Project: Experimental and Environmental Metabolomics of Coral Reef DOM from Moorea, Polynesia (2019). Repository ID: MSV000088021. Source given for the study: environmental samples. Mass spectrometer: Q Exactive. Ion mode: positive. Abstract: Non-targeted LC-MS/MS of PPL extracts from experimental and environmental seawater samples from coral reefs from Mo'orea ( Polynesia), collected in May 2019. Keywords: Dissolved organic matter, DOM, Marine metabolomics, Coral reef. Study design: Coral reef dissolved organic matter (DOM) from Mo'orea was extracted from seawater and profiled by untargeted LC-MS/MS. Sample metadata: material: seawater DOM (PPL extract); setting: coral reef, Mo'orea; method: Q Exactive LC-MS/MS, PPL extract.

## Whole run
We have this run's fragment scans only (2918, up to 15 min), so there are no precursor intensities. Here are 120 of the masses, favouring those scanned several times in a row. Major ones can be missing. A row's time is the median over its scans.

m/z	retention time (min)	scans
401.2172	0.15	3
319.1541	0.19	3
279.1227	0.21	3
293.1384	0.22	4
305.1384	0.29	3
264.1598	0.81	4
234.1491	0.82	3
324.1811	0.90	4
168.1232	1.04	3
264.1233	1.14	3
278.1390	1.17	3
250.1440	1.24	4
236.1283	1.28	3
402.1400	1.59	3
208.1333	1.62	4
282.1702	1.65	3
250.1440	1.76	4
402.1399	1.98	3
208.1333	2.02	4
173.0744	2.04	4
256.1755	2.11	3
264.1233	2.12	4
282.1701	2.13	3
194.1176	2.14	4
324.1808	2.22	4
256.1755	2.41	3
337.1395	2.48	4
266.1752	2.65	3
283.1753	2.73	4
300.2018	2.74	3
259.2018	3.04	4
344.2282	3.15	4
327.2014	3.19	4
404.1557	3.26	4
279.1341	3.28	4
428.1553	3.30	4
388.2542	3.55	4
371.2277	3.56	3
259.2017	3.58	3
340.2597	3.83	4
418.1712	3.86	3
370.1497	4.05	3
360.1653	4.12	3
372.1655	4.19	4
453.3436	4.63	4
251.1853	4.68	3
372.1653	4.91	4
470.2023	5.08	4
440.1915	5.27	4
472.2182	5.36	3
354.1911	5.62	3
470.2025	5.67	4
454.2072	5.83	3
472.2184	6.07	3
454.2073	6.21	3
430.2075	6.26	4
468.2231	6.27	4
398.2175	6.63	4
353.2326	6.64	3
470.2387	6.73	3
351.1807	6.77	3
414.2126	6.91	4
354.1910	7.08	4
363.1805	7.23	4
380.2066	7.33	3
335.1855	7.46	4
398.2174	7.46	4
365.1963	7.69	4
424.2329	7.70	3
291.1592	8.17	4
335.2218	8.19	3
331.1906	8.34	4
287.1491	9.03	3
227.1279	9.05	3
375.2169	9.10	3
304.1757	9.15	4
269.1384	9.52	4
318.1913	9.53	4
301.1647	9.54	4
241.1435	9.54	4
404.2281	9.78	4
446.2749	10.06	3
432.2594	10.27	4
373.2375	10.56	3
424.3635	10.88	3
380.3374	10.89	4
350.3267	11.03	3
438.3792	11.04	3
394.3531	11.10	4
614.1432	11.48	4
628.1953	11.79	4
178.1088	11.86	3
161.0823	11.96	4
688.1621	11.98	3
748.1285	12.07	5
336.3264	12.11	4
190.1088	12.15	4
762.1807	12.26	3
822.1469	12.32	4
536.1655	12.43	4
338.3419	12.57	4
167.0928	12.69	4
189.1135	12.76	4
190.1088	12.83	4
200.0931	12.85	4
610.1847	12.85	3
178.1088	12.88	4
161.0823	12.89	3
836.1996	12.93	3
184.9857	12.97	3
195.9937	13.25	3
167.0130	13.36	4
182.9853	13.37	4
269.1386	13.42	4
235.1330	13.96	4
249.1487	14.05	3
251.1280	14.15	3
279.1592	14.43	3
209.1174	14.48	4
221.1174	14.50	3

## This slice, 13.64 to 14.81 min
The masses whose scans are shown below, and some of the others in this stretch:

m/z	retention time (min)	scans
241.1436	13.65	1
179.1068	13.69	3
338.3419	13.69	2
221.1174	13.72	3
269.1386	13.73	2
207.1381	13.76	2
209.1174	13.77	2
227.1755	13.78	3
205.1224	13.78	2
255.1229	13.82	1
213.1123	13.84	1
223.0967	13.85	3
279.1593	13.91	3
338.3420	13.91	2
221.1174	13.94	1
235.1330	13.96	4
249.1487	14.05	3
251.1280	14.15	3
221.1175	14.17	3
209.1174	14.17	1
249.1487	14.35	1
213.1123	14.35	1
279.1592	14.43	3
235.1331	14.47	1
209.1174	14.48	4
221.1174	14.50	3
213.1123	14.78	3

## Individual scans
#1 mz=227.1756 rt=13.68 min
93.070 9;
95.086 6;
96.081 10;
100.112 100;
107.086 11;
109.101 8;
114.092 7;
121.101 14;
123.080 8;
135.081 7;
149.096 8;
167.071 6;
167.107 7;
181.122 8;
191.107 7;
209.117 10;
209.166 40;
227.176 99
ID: Ion formula C12H23N2O2+; adduct and structure open. Confidence 0.97.
Peak assignments:
- 227.176 = C12H23N2O2+ (precursor)
- 209.166 = C12H21N2O+ (loss of H2O)
- 181.122 = C11H17O2+ (loss of CH6N2)
- 167.107 = C10H15O2+ (loss of C2H8N2)
- 149.096 = C10H13O+
- 135.081 = C9H11O+
- 123.080 = C8H11O+
- 121.101 = C9H13+
- 114.092 = C6H12NO+
- 109.101 = C8H13+
- 107.086 = C8H11+
- 100.112 = C6H14N+
- 96.081 = C6H10N+
- 95.086 = C7H11+
- 93.070 = C7H9+

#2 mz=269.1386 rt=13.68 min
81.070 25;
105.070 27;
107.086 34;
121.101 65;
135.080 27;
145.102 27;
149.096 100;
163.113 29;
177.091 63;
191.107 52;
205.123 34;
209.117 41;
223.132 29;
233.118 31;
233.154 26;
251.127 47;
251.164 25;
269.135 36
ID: Ion formula C14H21O5+; adduct and structure open. Confidence 0.99.
Peak assignments:
- 251.127 = C14H19O4+ (loss of H2O)
- 233.118 = C14H17O3+ (loss of 2 H2O)
- 209.117 = C12H17O3+ (loss of C2H4O2)
- 205.123 = C13H17O2+ (loss of CH2O2 + H2O)
- 191.107 = C12H15O2+ (loss of C2H6O3)
- 177.091 = C11H13O2+ (loss of C3H8O3)
- 163.113 = C11H15O+
- 149.096 = C10H13O+
- 145.102 = C11H13+
- 135.080 = C9H11O+
- 121.101 = C9H13+
- 107.086 = C8H11+
- 105.070 = C8H9+
- 81.070 = C6H9+

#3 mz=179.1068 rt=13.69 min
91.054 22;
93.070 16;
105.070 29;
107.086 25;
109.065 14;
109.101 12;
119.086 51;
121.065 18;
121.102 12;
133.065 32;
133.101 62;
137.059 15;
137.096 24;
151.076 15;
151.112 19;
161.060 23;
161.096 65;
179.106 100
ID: Ion formula C11H15O2+; adduct and structure open. Confidence 1.00.
Peak assignments:
- 179.106 = C11H15O2+ (precursor)
- 161.096 = C11H13O+ (loss of H2O)
- 151.112 = C10H15O+ (loss of CO)
- 151.076 = C9H11O2+ (loss of C2H4)
- 137.096 = C9H13O+ (loss of C2H2O)
- 137.059 = C8H9O2+ (loss of C3H6)
- 133.101 = C10H13+ (loss of CH2O2)
- 133.065 = C9H9O+ (loss of C2H6O)
- 121.102 = C9H13+ (loss of C2H2O2)
- 121.065 = C8H9O+ (loss of C3H6O)
- 119.086 = C9H11+ (loss of C2H4O2)
- 109.101 = C8H13+ (loss of C3H2O2)
- 109.065 = C7H9O+ (loss of C4H6O)
- 107.086 = C8H11+ (loss of C3H4O2)
- 105.070 = C8H9+ (loss of C3H6O2)
- 93.070 = C7H9+ (loss of C4H6O2)
- 91.054 = C7H7+ (loss of C4H8O2)

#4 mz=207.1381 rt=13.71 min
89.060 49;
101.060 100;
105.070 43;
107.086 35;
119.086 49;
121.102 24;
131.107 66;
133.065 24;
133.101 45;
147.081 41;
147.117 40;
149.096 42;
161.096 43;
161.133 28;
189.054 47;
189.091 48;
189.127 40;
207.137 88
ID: Ion formula C13H19O2+; adduct and structure open. Confidence 1.00.
Peak assignments:
- 207.137 = C13H19O2+ (precursor)
- 189.127 = C13H17O+ (loss of H2O)
- 161.133 = C12H17+ (loss of CH2O2)
- 161.096 = C11H13O+ (loss of C2H6O)
- 149.096 = C10H13O+ (loss of C3H6O)
- 147.117 = C11H15+ (loss of C2H4O2)
- 147.081 = C10H11O+ (loss of C3H8O)
- 133.101 = C10H13+ (loss of C3H6O2)
- 133.065 = C9H9O+ (loss of C4H10O)
- 131.107 = C7H15O2+ (loss of C6H4)
- 121.102 = C9H13+ (loss of C4H6O2)
- 119.086 = C9H11+ (loss of C4H8O2)
- 107.086 = C8H11+
- 105.070 = C8H9+
- 101.060 = C5H9O2+

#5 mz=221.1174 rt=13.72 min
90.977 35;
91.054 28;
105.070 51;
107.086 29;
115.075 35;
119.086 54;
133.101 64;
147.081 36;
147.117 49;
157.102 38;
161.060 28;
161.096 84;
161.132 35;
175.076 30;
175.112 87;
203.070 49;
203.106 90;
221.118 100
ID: Ion formula C13H17O3+; adduct and structure open. Confidence 1.00.
Peak assignments:
- 221.118 = C13H17O3+ (precursor)
- 203.106 = C13H15O2+ (loss of H2O)
- 175.112 = C12H15O+ (loss of CH2O2)
- 175.076 = C11H11O2+ (loss of C2H6O)
- 161.096 = C11H13O+ (loss of C2H4O2)
- 161.060 = C10H9O2+ (loss of C3H8O)
- 157.102 = C12H13+ (loss of CH2O2 + H2O)
- 147.117 = C11H15+ (loss of C2H2O3)
- 147.081 = C10H11O+ (loss of C3H6O2)
- 133.101 = C10H13+ (loss of C3H4O3)
- 119.086 = C9H11+
- 115.075 = C6H11O2+
- 107.086 = C8H11+
- 105.070 = C8H9+
- 91.054 = C7H7+

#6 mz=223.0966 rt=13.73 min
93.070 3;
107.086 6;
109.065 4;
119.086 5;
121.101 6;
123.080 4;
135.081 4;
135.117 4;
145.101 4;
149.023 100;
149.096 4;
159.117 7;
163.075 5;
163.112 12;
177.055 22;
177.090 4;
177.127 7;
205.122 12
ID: Ion formula C12H15O4+; adduct and structure open. Confidence 1.00.
Peak assignments:
- 177.090 = C11H13O2+ (loss of CH2O2)
- 177.055 = C10H9O3+ (loss of C2H6O)
- 163.075 = C10H11O2+ (loss of C2H4O2)
- 149.096 = C10H13O+ (loss of C2H2O3)
- 149.023 = C8H5O3+ (loss of C4H10O)
- 145.101 = C11H13+ (loss of CH2O4)
- 135.117 = C10H15+ (loss of C2O4)
- 121.101 = C9H13+
- 119.086 = C9H11+
- 107.086 = C8H11+

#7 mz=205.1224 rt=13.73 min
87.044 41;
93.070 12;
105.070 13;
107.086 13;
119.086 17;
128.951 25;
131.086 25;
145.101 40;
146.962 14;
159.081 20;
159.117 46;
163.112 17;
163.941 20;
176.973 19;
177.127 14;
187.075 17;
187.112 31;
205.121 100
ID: Ion formula C13H17O2+; adduct and structure open. Confidence 1.00.
Peak assignments:
- 205.121 = C13H17O2+ (precursor)
- 187.112 = C13H15O+ (loss of H2O)
- 177.127 = C12H17O+ (loss of CO)
- 163.112 = C11H15O+ (loss of C2H2O)
- 159.117 = C12H15+ (loss of CH2O2)
- 159.081 = C11H11O+ (loss of C2H6O)
- 145.101 = C11H13+ (loss of C2H4O2)
- 131.086 = C10H11+ (loss of C3H6O2)
- 119.086 = C9H11+ (loss of C4H6O2)
- 107.086 = C8H11+ (loss of C5H6O2)
- 105.070 = C8H9+
- 93.070 = C7H9+
- 87.044 = C4H7O2+

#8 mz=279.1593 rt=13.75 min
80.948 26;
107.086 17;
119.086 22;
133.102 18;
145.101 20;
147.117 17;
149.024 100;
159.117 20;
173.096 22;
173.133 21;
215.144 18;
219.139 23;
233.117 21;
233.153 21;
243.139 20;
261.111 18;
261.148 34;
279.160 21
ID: Ion formula C16H23O4+; adduct and structure open. Confidence 1.00.
Peak assignments:
- 279.160 = C16H23O4+ (precursor)
- 261.148 = C16H21O3+ (loss of H2O)
- 233.153 = C15H21O2+ (loss of CH2O2)
- 233.117 = C14H17O3+ (loss of C2H6O)
- 219.139 = C14H19O2+ (loss of C2H4O2)
- 215.144 = C15H19O+ (loss of CH2O2 + H2O)
- 173.133 = C13H17+
- 173.096 = C12H13O+
- 159.117 = C12H15+
- 149.024 = C8H5O3+
- 147.117 = C11H15+
- 145.101 = C11H13+
- 133.102 = C10H13+
- 119.086 = C9H11+
- 107.086 = C8H11+

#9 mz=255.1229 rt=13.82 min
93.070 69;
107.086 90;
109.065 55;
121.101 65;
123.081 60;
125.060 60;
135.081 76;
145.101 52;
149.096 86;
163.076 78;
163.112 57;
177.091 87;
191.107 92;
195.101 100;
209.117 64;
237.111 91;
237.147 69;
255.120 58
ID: Likely formula C13H18O5 ([M+H]+, ion C13H19O5+). Confidence 0.75.
Peak assignments:
- 255.120 = C13H19O5+ (precursor)
- 209.117 = C12H17O3+ (loss of CH2O2)
- 195.101 = C11H15O3+ (loss of C2H4O2)
- 191.107 = C12H15O2+ (loss of CH2O2 + H2O)
- 177.091 = C11H13O2+ (loss of C2H6O3)
- 163.112 = C11H15O+ (loss of C2H4O4)
- 163.076 = C10H11O2+ (loss of C3H8O3)
- 149.096 = C10H13O+
- 145.101 = C11H13+
- 135.081 = C9H11O+
- 125.060 = C7H9O2+
- 123.081 = C8H11O+
- 121.101 = C9H13+
- 109.065 = C7H9O+
- 107.086 = C8H11+
- 93.070 = C7H9+

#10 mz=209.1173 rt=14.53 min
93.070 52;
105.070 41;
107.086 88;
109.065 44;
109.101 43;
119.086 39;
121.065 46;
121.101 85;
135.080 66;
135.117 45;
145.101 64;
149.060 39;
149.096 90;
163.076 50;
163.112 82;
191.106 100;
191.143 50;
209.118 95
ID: Ion formula C12H17O3+; adduct and structure open. Confidence 0.99.
Peak assignments:
- 209.118 = C12H17O3+ (precursor)
- 163.112 = C11H15O+ (loss of CH2O2)
- 163.076 = C10H11O2+ (loss of C2H6O)
- 149.096 = C10H13O+ (loss of C2H4O2)
- 149.060 = C9H9O2+ (loss of C3H8O)
- 145.101 = C11H13+ (loss of CH2O2 + H2O)
- 135.117 = C10H15+ (loss of C2H2O3)
- 135.080 = C9H11O+ (loss of C3H6O2)
- 121.101 = C9H13+ (loss of C3H4O3)
- 121.065 = C8H9O+ (loss of C4H8O2)
- 119.086 = C9H11+ (loss of C3H6O3)
- 109.101 = C8H13+
- 109.065 = C7H9O+
- 107.086 = C8H11+
- 105.070 = C8H9+
- 93.070 = C7H9+

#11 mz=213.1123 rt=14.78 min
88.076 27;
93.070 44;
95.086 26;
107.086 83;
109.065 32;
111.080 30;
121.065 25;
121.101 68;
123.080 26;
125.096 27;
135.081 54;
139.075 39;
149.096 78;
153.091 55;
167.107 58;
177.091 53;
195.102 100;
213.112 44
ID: Likely formula C11H16O4 ([M+H]+, ion C11H17O4+). Confidence 0.90.
Peak assignments:
- 213.112 = C11H17O4+ (precursor)
- 195.102 = C11H15O3+ (loss of H2O)
- 177.091 = C11H13O2+ (loss of 2 H2O)
- 167.107 = C10H15O2+ (loss of CH2O2)
- 153.091 = C9H13O2+ (loss of C2H4O2)
- 149.096 = C10H13O+ (loss of CH2O2 + H2O)
- 139.075 = C8H11O2+ (loss of C3H6O2)
- 135.081 = C9H11O+ (loss of C2H6O3)
- 125.096 = C8H13O+ (loss of C3H4O3)
- 123.080 = C8H11O+ (loss of C3H6O3)
- 121.101 = C9H13+ (loss of C2H4O4)
- 121.065 = C8H9O+ (loss of C3H8O3)
- 111.080 = C7H11O+
- 109.065 = C7H9O+
- 107.086 = C8H11+
- 95.086 = C7H11+
- 93.070 = C7H9+

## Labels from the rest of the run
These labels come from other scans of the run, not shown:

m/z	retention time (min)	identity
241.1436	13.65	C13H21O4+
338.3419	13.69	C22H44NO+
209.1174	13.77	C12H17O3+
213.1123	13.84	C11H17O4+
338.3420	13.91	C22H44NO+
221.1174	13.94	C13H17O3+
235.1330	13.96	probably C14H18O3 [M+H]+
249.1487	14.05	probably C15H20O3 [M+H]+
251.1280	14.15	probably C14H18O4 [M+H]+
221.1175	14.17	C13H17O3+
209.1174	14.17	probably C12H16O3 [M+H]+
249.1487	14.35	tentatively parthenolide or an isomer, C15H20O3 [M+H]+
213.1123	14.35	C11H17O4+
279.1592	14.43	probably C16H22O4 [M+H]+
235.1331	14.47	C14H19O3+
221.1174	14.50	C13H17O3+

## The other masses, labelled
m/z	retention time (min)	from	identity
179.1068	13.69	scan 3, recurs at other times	C11H15O2+ (perhaps background, or a peak's tail)
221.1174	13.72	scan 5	C13H17O3+
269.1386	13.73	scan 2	C14H21O5+
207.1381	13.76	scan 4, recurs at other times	C13H19O2+ (perhaps background, or a peak's tail)
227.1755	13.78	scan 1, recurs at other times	C12H23N2O2+ (perhaps background, or a peak's tail)
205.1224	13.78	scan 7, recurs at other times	C13H17O2+ (perhaps background, or a peak's tail)
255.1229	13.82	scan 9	probably C13H18O5 [M+H]+
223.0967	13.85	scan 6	C12H15O4+
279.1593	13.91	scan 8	C16H23O4+
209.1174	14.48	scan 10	C12H17O3+
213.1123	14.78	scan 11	probably C11H16O4 [M+H]+